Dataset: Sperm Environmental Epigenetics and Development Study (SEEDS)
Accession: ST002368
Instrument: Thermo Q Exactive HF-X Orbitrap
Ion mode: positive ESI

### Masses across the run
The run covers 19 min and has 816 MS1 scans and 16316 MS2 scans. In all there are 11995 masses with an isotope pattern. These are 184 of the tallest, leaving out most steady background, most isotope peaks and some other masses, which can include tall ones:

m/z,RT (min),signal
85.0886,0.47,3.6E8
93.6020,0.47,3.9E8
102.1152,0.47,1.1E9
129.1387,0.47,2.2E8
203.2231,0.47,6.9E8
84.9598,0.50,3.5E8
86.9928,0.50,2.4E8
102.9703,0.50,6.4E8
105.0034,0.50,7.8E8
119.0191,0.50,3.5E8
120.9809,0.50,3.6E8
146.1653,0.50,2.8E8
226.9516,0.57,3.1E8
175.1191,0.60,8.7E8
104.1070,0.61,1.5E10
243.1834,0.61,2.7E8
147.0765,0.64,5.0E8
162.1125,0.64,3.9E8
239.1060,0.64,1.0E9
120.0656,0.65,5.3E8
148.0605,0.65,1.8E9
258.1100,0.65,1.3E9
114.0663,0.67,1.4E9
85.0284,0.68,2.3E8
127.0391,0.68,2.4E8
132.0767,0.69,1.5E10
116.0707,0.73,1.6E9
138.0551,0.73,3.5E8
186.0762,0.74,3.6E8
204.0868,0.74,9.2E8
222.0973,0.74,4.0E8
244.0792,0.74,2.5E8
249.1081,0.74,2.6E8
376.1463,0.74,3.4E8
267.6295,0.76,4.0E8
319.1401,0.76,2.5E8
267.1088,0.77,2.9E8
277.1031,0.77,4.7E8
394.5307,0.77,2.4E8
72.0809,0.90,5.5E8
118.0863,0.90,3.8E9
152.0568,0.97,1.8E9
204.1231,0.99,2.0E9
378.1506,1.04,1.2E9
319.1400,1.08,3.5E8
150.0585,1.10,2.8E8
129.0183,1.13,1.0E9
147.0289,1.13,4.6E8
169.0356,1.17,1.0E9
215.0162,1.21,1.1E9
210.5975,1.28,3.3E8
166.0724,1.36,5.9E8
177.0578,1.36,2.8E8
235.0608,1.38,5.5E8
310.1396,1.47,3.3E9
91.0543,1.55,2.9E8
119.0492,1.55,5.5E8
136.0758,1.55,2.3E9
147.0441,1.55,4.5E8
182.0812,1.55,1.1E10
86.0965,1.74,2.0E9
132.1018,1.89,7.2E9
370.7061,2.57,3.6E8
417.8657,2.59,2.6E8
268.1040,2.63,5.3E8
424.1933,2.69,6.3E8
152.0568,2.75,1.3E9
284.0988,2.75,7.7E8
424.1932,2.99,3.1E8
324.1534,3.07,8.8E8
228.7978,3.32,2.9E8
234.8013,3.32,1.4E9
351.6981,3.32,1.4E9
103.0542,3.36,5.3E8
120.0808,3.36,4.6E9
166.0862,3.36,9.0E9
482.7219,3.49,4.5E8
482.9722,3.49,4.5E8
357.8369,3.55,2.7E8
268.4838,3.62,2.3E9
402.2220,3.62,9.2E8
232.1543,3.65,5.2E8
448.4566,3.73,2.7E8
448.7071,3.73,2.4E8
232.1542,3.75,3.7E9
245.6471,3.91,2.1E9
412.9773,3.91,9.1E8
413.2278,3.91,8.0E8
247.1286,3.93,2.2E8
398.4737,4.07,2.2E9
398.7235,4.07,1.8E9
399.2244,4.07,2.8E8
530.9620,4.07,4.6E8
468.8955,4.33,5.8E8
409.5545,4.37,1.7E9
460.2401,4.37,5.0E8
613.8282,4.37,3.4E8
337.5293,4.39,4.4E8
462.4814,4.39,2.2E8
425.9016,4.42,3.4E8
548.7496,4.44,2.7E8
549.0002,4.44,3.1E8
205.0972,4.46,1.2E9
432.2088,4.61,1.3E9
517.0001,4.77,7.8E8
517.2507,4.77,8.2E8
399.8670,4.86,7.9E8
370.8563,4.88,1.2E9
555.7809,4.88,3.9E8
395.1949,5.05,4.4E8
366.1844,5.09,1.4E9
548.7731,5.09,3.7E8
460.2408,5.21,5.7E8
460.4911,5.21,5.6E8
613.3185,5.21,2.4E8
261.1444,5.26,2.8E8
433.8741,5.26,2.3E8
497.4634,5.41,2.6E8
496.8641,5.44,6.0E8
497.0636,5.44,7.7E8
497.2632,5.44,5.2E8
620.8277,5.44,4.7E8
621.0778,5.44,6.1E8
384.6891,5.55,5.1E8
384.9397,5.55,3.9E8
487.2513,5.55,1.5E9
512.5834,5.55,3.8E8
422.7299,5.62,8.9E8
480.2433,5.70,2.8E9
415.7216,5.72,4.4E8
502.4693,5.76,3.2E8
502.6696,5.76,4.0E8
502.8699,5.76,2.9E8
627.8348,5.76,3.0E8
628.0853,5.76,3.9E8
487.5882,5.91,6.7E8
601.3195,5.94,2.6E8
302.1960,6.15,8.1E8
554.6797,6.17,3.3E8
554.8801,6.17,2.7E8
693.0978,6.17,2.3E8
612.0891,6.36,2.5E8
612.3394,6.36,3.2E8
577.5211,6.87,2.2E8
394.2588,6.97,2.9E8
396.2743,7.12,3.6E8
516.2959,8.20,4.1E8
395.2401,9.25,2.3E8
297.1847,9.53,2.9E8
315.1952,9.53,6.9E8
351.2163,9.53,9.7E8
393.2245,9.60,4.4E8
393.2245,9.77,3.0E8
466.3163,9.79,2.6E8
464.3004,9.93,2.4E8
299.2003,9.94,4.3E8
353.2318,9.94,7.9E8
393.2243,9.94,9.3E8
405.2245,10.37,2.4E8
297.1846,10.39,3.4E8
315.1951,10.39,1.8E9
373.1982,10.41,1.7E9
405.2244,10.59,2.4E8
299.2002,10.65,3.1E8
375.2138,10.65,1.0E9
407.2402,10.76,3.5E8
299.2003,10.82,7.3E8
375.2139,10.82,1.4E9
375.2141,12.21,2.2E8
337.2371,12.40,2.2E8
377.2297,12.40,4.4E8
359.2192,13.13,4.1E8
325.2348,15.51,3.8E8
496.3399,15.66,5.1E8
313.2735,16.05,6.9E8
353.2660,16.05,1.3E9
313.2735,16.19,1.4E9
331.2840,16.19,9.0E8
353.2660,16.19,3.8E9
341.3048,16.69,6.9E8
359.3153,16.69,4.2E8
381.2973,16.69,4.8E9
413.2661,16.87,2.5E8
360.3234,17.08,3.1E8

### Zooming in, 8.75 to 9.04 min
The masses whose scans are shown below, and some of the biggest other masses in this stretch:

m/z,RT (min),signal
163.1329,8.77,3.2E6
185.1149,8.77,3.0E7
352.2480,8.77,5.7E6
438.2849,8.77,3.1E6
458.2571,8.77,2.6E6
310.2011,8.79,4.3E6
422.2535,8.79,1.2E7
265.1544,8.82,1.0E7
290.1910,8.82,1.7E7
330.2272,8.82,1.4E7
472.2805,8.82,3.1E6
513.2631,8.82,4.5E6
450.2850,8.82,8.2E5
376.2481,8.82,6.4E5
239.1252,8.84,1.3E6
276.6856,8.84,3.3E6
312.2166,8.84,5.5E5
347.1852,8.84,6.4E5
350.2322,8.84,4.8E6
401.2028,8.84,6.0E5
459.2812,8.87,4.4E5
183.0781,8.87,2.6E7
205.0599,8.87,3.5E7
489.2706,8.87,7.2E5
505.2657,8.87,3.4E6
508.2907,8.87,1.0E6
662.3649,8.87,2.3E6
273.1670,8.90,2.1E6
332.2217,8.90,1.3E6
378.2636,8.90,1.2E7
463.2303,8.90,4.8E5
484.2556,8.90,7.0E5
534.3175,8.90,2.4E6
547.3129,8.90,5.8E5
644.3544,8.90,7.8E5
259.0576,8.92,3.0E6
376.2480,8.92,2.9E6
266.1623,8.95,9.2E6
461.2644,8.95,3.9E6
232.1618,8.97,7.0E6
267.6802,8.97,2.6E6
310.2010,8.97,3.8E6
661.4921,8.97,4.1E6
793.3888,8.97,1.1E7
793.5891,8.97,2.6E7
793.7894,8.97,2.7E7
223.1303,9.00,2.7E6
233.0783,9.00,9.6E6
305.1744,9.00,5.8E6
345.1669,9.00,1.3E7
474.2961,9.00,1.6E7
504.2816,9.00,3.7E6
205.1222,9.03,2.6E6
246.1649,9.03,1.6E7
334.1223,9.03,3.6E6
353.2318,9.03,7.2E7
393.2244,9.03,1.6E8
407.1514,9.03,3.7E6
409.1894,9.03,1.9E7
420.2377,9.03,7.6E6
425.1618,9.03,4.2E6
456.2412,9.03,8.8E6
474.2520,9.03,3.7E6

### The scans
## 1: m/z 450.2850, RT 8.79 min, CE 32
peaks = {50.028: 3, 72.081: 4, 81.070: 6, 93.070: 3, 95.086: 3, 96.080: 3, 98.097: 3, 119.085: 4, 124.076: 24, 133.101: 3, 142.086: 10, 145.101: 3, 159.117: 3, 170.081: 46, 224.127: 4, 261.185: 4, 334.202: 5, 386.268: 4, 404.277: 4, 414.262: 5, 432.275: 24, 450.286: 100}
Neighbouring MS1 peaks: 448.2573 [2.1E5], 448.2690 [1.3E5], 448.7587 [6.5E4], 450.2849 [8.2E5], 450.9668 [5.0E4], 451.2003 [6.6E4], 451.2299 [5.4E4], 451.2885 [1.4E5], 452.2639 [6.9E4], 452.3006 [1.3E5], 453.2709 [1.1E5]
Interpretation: Composition C25H40NO6+; not identified further. Estimated probability 0.98.
Peak assignments:
  450.286 C25H40NO6+ (precursor)
  432.275 C25H38NO5+
  386.268 C24H36NO3+
  334.202 C19H28NO4+
  261.185 C17H25O2+
  224.127 C12H18NO3+
  170.081 C8H12NO3+
  159.117 C12H15+
  145.101 C11H13+
  142.086 C7H12NO2+
  133.101 C10H13+
  124.076 C7H10NO+
  119.085 C9H11+
  98.097 C6H12N+
  96.080 C6H10N+
  95.086 C7H11+
  93.070 C7H9+
  81.070 C6H9+
  72.081 C4H10N+

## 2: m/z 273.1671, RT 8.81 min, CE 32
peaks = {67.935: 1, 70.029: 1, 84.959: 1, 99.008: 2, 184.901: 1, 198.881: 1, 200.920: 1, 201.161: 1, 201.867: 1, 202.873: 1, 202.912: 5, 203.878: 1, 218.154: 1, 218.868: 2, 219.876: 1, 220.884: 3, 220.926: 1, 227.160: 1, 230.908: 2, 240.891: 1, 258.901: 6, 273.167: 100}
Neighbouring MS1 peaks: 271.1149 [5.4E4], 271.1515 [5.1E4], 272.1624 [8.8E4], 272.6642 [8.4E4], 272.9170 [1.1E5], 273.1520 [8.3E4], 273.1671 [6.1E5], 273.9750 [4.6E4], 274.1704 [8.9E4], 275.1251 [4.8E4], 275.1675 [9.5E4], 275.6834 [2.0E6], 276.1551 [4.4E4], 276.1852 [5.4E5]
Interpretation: Likely inorganic or metal-containing ion. Estimated probability 0.80.

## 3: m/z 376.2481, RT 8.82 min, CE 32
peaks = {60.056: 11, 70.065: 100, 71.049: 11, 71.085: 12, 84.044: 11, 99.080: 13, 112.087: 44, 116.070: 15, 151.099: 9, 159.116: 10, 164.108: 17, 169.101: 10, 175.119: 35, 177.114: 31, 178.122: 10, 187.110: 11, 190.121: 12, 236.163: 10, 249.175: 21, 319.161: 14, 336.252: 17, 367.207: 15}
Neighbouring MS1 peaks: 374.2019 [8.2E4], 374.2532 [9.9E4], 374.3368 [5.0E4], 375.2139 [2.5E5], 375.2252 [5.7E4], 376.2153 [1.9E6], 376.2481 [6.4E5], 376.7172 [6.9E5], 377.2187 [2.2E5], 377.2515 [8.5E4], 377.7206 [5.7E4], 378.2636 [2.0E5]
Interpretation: Tentative composition C22H34NO4+. A better scan would help confirm this. The spectrum may be mixed.

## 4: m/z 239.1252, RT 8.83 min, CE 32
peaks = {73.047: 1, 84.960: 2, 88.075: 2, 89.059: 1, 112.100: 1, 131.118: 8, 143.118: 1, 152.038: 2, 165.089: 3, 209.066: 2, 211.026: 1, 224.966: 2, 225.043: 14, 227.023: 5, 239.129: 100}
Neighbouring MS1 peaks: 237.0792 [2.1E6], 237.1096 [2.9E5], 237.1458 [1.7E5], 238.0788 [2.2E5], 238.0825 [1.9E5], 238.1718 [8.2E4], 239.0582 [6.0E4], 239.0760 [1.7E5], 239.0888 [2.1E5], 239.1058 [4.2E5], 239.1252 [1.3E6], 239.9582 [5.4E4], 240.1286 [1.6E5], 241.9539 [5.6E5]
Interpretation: Likely siloxane background ion. Estimated probability 0.95.

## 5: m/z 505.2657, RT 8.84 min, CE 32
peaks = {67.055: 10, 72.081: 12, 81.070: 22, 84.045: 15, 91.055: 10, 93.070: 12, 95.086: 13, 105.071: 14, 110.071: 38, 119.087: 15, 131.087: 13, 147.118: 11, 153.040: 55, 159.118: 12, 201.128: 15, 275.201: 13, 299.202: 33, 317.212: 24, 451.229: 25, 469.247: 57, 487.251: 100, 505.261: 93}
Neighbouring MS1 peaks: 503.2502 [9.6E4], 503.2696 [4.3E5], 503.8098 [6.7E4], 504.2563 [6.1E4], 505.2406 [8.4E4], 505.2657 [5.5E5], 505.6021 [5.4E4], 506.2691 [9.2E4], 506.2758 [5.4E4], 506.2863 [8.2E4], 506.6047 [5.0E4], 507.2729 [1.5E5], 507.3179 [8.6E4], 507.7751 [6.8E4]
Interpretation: Low-mass fragments fit 110.071 C5H8N3+, 95.086 C7H11+, 93.070 C7H9+, 84.045 C4H6NO+, 81.070 C6H9+, 72.081 C4H10N+, 67.055 C5H7+. Formula: undetermined. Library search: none.

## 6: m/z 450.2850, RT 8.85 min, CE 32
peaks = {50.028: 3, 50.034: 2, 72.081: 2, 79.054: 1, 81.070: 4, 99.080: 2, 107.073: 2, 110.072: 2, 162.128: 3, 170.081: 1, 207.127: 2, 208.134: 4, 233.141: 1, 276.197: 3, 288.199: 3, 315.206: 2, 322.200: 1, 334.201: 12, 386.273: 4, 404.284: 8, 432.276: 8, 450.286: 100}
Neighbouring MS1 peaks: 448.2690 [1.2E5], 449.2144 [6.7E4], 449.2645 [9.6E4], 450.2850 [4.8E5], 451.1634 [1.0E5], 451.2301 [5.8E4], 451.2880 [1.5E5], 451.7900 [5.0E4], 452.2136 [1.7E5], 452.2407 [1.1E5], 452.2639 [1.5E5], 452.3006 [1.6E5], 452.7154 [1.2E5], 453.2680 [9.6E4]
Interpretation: Tentative composition C25H40NO6+. Estimated probability 0.83.
Peak assignments:
  450.286 C25H40NO6+ (precursor)
  432.276 C25H38NO5+
  334.201 C19H28NO4+
  233.141 C14H19NO2+•
  208.134 C12H18NO2+
  170.081 C8H12NO3+
  162.128 C11H16N+
  107.073 C7H9N+•
  99.080 C6H11O+
  81.070 C6H9+
  79.054 C6H7+
  72.081 C4H10N+

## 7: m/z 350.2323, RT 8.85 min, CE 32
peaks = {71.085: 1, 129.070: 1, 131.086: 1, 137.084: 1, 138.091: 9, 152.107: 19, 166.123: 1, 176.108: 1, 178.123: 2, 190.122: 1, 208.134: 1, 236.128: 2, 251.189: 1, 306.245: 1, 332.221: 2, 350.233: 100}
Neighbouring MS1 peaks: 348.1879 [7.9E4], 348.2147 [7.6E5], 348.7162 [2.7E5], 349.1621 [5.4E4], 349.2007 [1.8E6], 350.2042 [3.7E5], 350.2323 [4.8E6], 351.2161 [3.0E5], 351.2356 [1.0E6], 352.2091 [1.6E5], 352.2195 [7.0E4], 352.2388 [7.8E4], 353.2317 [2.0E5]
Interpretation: Composition C20H32NO4+; not identified further. Estimated probability 0.99.
Peak assignments:
  350.233 C20H32NO4+ (precursor)
  236.128 C13H18NO3+
  208.134 C12H18NO2+
  178.123 C11H16NO+
  176.108 C11H14NO+
  166.123 C10H16NO+
  152.107 C9H14NO+
  138.091 C8H12NO+
  131.086 C10H11+

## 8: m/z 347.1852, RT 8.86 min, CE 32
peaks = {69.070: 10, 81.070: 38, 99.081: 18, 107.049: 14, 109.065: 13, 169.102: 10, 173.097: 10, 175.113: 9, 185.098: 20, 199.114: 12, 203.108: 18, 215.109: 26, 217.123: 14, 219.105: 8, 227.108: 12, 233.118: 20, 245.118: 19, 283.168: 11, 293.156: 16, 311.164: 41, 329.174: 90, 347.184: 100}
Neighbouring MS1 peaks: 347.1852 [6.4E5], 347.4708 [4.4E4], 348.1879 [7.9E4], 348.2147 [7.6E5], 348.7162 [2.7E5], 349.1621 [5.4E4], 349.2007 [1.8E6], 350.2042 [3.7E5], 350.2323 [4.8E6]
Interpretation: Composition C20H27O5+; not identified further. Estimated probability 0.90.
Peak assignments:
  347.184 C20H27O5+ (precursor)
  329.174 C20H25O4+
  311.164 C20H23O3+
  283.168 C19H23O2+
  245.118 C15H17O3+
  233.118 C14H17O3+
  217.123 C14H17O2+
  175.113 C12H15O+
  169.102 C13H13+
  109.065 C7H9O+
  107.049 C7H7O+
  99.081 C6H11O+
  81.070 C6H9+
  69.070 C5H9+

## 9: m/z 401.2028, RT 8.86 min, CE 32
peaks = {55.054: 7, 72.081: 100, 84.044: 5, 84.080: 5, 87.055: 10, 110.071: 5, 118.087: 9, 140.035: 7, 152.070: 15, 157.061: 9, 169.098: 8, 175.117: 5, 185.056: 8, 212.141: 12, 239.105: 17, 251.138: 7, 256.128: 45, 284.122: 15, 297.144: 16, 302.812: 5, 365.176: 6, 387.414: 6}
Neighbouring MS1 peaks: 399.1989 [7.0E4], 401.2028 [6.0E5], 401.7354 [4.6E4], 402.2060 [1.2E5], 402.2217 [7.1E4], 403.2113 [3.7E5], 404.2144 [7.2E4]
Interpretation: Tentative composition C17H29N4O7+. Estimated probability 0.73.
Peak assignments:
  297.144 C14H21N2O5+
  239.105 C14H13N3O+•
  185.056 C7H9N2O4+
  169.098 C8H13N2O2+
  157.061 C6H9N2O3+
  152.070 C8H10NO2+
  140.035 C6H6NO3+
  118.087 C5H12NO2+
  110.071 C5H8N3+
  87.055 C3H7N2O+
  84.080 C5H10N+
  84.044 C4H6NO+
  72.081 C4H10N+
  55.054 C4H7+

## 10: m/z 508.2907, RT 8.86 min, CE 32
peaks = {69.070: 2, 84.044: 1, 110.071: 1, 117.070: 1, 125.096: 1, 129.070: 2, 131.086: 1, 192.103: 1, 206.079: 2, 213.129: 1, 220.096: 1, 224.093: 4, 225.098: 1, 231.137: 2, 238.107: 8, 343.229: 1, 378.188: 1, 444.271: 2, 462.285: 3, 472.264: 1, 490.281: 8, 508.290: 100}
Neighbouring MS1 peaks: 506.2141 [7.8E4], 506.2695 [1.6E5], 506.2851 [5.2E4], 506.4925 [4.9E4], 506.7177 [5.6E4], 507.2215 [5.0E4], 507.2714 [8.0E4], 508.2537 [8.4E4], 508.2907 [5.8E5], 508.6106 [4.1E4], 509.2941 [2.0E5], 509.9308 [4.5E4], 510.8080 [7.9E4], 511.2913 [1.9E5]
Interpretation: Composition C27H42NO8+; not identified further. Estimated probability 0.90.
Peak assignments:
  508.290 C27H42NO8+ (precursor)
  490.281 C27H40NO7+
  462.285 C26H40NO6+
  444.271 C23H40O8+•
  343.229 C25H29N+•
  238.107 C12H16NO4+
  231.137 C15H19O2+
  224.093 C11H14NO4+
  131.086 C10H11+
  129.070 C10H9+
  125.096 C8H13O+
  117.070 C9H9+
  84.044 C4H6NO+
  69.070 C5H9+

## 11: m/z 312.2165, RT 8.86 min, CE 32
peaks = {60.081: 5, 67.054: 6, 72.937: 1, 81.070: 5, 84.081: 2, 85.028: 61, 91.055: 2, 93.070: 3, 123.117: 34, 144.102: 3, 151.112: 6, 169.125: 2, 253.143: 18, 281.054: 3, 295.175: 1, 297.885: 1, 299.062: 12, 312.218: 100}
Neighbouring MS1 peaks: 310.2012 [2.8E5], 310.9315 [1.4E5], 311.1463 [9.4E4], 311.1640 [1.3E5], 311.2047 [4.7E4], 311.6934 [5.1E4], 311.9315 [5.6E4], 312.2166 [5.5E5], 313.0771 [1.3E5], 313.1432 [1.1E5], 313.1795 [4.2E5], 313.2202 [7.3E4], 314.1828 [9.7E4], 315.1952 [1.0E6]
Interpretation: Fragments are those of a acylcarnitine. Mass fits CAR 10:2, C17H29NO4, as [M+H]+. Double-bond position and branching are not determined.
Peak assignments:
  312.218 C17H30NO4+ (precursor)
  253.143 C14H21O4+
  151.112 C10H15O+
  144.102 C7H14NO2+
  123.117 C9H15+
  93.070 C7H9+
  85.028 C4H5O2+
  81.070 C6H9+
  67.054 C5H7+
  60.081 C3H10N+

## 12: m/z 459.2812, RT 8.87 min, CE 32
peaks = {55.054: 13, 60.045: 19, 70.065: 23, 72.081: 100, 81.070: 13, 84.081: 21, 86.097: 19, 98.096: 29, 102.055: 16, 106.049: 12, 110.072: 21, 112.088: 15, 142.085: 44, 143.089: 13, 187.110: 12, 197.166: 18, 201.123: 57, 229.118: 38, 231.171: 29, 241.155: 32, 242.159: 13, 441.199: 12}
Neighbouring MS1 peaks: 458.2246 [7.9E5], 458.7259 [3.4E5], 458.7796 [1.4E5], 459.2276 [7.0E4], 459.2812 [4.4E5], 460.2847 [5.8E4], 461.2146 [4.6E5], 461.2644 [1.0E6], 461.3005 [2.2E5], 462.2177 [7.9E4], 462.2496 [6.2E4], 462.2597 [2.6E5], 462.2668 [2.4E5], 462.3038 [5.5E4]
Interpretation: Tentative composition C21H39N4O7+. Estimated probability 0.58. The spectrum may be mixed.
Peak assignments:
  241.155 C12H21N2O3+
  231.171 C11H23N2O3+
  229.118 C10H17N2O4+
  201.123 C9H17N2O3+
  197.166 C11H21N2O+
  112.088 C5H10N3+
  110.072 C5H8N3+
  106.049 C3H8NO3+
  102.055 C4H8NO2+
  98.096 C6H12N+
  86.097 C5H12N+
  84.081 C5H10N+
  81.070 C6H9+
  72.081 C4H10N+
  70.065 C4H8N+
  60.045 C2H6NO+
  55.054 C4H7+

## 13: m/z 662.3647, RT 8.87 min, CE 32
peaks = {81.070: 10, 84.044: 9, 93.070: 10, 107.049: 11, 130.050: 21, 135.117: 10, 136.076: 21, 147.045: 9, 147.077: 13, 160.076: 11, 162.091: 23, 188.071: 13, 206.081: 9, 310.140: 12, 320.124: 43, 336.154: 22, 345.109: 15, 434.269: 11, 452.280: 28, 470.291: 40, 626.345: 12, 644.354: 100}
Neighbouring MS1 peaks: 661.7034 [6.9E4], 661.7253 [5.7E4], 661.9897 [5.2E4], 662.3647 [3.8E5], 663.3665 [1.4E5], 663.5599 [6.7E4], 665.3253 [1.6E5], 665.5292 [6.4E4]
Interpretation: Losses from the precursor: H2O to 644.354, 2 H2O to 626.345. Candidate ion formulas, none certain: C34H52N3O10+, score 0.66. Top candidate: [M+H]+ of C34H51N3O10. Assuming C34H52N3O10+: assigned ions: 644.354 C34H50N3O9+, 626.345 C34H48N3O8+, 470.291 C28H40NO5+, 452.280 C28H38NO4+, 434.269 C28H36NO3+, 345.109 C17H17N2O6+, 336.154 C16H22N3O5+, 320.124 C15H18N3O5+, 310.140 C14H20N3O5+, 206.081 C11H12NO3+, 188.071 C11H10NO2+, 162.091 C10H12NO+, 160.076 C10H10NO+, 147.077 C5H11N2O3+, 147.045 C9H7O2+, 136.076 C8H10NO+, 135.117 C10H15+, 130.050 C5H8NO3+, 107.049 C7H7O+, 93.070 C7H9+, 84.044 C4H6NO+, 81.070 C6H9+. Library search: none.

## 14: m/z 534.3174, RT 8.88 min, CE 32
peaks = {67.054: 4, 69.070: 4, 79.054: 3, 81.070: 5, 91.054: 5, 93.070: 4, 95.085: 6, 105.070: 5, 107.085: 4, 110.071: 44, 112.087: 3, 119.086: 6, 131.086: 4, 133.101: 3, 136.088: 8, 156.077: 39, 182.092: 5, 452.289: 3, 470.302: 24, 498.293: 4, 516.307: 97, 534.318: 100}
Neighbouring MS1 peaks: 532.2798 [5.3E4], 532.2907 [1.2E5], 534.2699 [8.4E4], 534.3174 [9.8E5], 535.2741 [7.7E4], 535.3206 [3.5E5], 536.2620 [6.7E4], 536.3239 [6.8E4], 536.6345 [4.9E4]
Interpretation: Formula only (level 4): C28H43N3O7, [M+H]+.
Peak assignments:
  534.318 C28H44N3O7+ (precursor)
  516.307 C28H42N3O6+
  470.302 C27H40N3O4+
  182.092 C8H12N3O2+
  156.077 C6H10N3O2+
  131.086 C10H11+
  119.086 C9H11+
  110.071 C5H8N3+
  107.085 C8H11+
  105.070 C8H9+
  95.085 C7H11+
  93.070 C7H9+
  91.054 C7H7+
  81.070 C6H9+

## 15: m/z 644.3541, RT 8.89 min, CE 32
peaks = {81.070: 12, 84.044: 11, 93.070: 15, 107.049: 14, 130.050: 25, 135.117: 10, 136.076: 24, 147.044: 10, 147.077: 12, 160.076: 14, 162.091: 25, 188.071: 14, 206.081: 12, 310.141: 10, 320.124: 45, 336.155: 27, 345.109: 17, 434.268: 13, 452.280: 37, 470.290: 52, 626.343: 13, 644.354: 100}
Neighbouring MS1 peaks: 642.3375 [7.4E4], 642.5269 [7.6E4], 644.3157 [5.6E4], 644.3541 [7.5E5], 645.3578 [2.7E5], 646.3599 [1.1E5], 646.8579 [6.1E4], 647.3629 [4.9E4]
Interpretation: Losses from the precursor: H2O to 626.343. Candidate ion formulas, none certain: C34H50N3O9+, score 0.64. Top candidate: [M+H]+ of C34H49N3O9. Assuming C34H50N3O9+: fragment formulas: 626.343 C34H48N3O8+, 470.290 C28H40NO5+, 452.280 C28H38NO4+, 434.268 C28H36NO3+, 345.109 C17H17N2O6+, 336.155 C16H22N3O5+, 320.124 C15H18N3O5+, 310.141 C14H20N3O5+, 206.081 C11H12NO3+, 188.071 C11H10NO2+, 162.091 C10H12NO+, 160.076 C10H10NO+, 147.077 C5H11N2O3+, 147.044 C9H7O2+, 136.076 C8H10NO+, 135.117 C10H15+, 130.050 C5H8NO3+, 107.049 C7H7O+, 93.070 C7H9+, 84.044 C4H6NO+, 81.070 C6H9+. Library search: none.

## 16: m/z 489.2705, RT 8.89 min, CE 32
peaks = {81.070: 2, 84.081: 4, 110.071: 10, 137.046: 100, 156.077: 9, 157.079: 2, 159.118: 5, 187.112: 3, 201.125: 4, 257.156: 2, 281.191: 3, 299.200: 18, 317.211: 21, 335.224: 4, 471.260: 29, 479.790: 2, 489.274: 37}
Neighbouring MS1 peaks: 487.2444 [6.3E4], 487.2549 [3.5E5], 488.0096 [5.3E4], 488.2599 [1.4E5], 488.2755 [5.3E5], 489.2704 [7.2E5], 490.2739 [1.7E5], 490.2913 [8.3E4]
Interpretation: Tentative composition C25H37N4O6+. Estimated probability 0.69.
Peak assignments:
  489.274 C25H37N4O6+ (precursor)
  471.260 C25H35N4O5+
  317.211 C20H29O3+
  299.200 C20H27O2+
  159.118 C12H15+
  156.077 C6H10N3O2+
  137.046 C5H5N4O+
  110.071 C5H8N3+
  84.081 C5H10N+

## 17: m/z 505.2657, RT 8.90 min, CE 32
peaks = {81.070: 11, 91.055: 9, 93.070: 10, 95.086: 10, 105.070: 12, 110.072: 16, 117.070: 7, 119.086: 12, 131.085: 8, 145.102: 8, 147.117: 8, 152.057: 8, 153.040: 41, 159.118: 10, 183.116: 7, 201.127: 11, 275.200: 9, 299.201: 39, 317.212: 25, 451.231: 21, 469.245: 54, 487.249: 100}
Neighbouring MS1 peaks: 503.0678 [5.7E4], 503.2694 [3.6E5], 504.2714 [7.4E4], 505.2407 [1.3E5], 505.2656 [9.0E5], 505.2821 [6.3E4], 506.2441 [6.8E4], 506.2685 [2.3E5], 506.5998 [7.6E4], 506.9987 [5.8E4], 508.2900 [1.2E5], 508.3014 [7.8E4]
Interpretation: C25H37N4O7+; most likely C25H36N4O7 as [M+H]+. No structure assigned. Estimated probability 0.80.
Peak assignments:
  469.245 C25H33N4O5+
  451.231 C22H33N3O7+•
  317.212 C20H29O3+
  299.201 C20H27O2+
  275.200 C18H27O2+
  201.127 C14H17O+
  183.116 C14H15+
  159.118 C12H15+
  147.117 C11H15+
  145.102 C11H13+
  131.085 C10H11+
  119.086 C9H11+
  117.070 C9H9+
  110.072 C5H8N3+
  105.070 C8H9+
  95.086 C7H11+
  93.070 C7H9+
  91.055 C7H7+
  81.070 C6H9+

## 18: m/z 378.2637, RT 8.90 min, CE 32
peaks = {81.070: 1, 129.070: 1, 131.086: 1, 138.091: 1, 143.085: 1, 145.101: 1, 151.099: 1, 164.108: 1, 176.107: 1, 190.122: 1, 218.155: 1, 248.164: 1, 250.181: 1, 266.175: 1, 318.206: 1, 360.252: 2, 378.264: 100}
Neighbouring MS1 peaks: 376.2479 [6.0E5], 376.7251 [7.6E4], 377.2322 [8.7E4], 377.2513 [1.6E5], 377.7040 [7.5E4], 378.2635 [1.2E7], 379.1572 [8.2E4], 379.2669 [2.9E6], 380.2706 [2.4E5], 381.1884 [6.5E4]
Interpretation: Composition C22H36NO4+; not identified further. Estimated probability 0.99.
Peak assignments:
  378.264 C22H36NO4+ (precursor)
  318.206 C19H28NO3+
  266.175 C15H24NO3+
  250.181 C15H24NO2+
  218.155 C14H20NO+
  190.122 C12H16NO+
  176.107 C11H14NO+
  164.108 C10H14NO+
  151.099 C9H13NO+•
  145.101 C11H13+
  143.085 C11H11+
  138.091 C8H12NO+
  131.086 C10H11+
  129.070 C10H9+
  81.070 C6H9+

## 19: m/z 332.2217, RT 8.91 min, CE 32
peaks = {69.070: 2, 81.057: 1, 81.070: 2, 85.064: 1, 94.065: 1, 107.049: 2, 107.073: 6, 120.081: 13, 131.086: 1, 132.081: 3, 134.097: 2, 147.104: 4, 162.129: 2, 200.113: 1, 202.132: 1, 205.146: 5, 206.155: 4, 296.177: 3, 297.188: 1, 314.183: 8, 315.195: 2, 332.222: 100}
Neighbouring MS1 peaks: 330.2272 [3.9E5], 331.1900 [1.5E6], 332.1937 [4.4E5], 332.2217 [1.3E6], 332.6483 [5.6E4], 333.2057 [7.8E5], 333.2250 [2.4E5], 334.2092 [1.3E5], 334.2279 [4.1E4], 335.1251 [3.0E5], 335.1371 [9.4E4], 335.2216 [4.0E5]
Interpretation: Tentative composition C20H30NO3+. Estimated probability 0.61.
Peak assignments:
  332.222 C20H30NO3+ (precursor)
  315.195 C20H27O3+
  296.177 C20H24O2+•
  206.155 C13H20NO+
  205.146 C13H19NO+•
  162.129 C11H16N+
  147.104 C10H13N+•
  134.097 C9H12N+
  132.081 C9H10N+
  131.086 C10H11+
  120.081 C8H10N+
  107.073 C7H9N+•
  107.049 C7H7O+
  94.065 C6H8N+
  85.064 C5H9O+
  81.070 C6H9+
  69.070 C5H9+

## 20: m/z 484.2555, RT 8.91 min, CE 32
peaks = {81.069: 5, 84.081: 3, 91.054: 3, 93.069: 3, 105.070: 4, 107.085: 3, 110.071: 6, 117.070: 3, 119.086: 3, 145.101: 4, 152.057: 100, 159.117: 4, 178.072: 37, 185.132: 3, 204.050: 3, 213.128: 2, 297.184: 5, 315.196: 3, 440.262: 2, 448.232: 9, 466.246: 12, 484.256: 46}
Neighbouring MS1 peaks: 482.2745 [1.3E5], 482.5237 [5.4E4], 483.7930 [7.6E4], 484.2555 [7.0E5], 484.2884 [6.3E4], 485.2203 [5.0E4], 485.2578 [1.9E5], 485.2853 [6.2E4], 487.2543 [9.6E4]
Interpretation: Tentative composition C25H34N5O5+. This ion alone may not settle the call. Estimated probability 0.80.
Peak assignments:
  484.256 C25H34N5O5+ (precursor)
  466.246 C25H32N5O4+
  178.072 C7H8N5O+
  152.057 C5H6N5O+
  110.071 C5H8N3+
  81.069 C6H9+

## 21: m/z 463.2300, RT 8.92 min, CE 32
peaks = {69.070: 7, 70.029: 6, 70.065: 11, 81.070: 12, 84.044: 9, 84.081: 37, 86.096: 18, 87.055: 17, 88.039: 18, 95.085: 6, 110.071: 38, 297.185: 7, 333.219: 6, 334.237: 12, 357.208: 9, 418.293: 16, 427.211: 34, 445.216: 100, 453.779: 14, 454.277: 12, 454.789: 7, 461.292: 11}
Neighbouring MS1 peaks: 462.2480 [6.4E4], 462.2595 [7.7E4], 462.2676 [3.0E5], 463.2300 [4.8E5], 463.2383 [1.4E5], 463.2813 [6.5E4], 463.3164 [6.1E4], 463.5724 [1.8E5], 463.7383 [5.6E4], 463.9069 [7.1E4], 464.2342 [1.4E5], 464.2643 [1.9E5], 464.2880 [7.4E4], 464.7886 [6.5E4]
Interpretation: Low-mass fragments fit 110.071 C5H8N3+, 88.039 C3H6NO2+, 87.055 C3H7N2O+, 86.096 C5H12N+, 84.081 C5H10N+, 84.044 C4H6NO+, 81.070 C6H9+, 70.065 C4H8N+, 70.029 C3H4NO+, 69.070 C5H9+. Formula: undetermined. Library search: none. The spectrum may be mixed.

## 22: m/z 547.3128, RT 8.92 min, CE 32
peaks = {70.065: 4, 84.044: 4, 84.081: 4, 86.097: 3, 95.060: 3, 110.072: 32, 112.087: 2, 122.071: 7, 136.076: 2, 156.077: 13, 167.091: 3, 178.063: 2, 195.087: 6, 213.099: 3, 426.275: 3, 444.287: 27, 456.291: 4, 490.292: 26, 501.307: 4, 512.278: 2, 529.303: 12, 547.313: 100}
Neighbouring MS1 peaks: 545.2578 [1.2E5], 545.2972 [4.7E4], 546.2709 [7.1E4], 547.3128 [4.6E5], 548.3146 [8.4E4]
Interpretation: C28H43N4O7+; most likely C28H42N4O7 as [M+H]+. No structure assigned. Estimated probability 0.74. Class: Carboxylic acids and derivatives.
Peak assignments:
  547.313 C28H43N4O7+ (precursor)
  529.303 C28H41N4O6+
  512.278 C28H38N3O6+
  501.307 C27H41N4O5+
  490.292 C26H40N3O6+
  444.287 C25H38N3O4+
  426.275 C25H36N3O3+
  213.099 C8H13N4O3+
  195.087 C7H15O6+
  167.091 C6H15O5+
  156.077 C6H10N3O2+
  136.076 C8H10NO+
  122.071 C6H8N3+
  112.087 C5H10N3+
  110.072 C5H8N3+
  95.060 C5H7N2+
  86.097 C5H12N+
  84.081 C5H10N+
  84.044 C4H6NO+
  70.065 C4H8N+

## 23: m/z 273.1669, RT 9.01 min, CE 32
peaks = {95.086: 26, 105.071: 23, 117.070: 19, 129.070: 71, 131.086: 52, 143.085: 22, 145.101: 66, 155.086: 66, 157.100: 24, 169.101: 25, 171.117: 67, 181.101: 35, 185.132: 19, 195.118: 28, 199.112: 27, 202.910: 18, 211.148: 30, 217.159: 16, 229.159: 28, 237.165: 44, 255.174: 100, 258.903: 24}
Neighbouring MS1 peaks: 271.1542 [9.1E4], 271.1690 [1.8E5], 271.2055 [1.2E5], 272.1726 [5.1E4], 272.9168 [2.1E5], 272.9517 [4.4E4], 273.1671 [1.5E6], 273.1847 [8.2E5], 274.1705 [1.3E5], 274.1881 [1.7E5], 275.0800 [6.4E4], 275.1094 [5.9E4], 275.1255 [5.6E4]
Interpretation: Likely inorganic or metal-containing ion. A better scan would help confirm this. Estimated probability 0.78.

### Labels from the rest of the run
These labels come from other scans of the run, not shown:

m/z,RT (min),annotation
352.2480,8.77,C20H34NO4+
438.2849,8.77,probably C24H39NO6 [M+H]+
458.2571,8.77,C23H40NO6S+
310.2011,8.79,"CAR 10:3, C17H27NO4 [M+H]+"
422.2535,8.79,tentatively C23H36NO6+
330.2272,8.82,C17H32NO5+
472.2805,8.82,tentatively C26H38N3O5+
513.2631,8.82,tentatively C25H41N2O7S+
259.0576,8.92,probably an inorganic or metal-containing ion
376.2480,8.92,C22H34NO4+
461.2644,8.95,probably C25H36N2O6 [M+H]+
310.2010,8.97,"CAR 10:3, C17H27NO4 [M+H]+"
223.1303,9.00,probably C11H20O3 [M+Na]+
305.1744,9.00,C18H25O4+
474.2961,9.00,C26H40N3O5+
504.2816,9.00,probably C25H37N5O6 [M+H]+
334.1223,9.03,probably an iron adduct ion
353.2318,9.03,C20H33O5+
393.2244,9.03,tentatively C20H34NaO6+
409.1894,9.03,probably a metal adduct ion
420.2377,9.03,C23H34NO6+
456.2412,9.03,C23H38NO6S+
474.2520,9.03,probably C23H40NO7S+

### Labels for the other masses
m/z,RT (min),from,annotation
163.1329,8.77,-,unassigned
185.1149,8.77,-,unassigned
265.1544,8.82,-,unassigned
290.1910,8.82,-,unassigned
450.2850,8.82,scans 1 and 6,C25H40NO6+
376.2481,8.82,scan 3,tentatively C22H34NO4+ (the spectrum may be mixed)
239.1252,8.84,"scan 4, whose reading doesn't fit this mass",unassigned
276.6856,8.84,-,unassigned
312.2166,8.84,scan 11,"CAR 10:2, C17H29NO4 [M+H]+"
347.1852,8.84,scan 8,C20H27O5+
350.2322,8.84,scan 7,C20H32NO4+
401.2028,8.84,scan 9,tentatively C17H29N4O7+
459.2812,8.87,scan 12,tentatively C21H39N4O7+ (the spectrum may be mixed)
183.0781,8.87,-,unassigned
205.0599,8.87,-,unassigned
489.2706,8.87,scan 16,tentatively C25H37N4O6+
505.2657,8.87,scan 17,probably C25H36N4O7 [M+H]+
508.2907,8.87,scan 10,C27H42NO8+
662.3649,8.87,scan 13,unassigned
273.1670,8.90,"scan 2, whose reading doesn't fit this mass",unassigned
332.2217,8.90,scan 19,tentatively C20H30NO3+
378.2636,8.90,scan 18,C22H36NO4+
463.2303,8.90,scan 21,unassigned
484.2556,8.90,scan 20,tentatively C25H34N5O5+
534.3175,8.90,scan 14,probably C28H43N3O7 [M+H]+
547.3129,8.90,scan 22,probably C28H42N4O7 [M+H]+
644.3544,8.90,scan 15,unassigned
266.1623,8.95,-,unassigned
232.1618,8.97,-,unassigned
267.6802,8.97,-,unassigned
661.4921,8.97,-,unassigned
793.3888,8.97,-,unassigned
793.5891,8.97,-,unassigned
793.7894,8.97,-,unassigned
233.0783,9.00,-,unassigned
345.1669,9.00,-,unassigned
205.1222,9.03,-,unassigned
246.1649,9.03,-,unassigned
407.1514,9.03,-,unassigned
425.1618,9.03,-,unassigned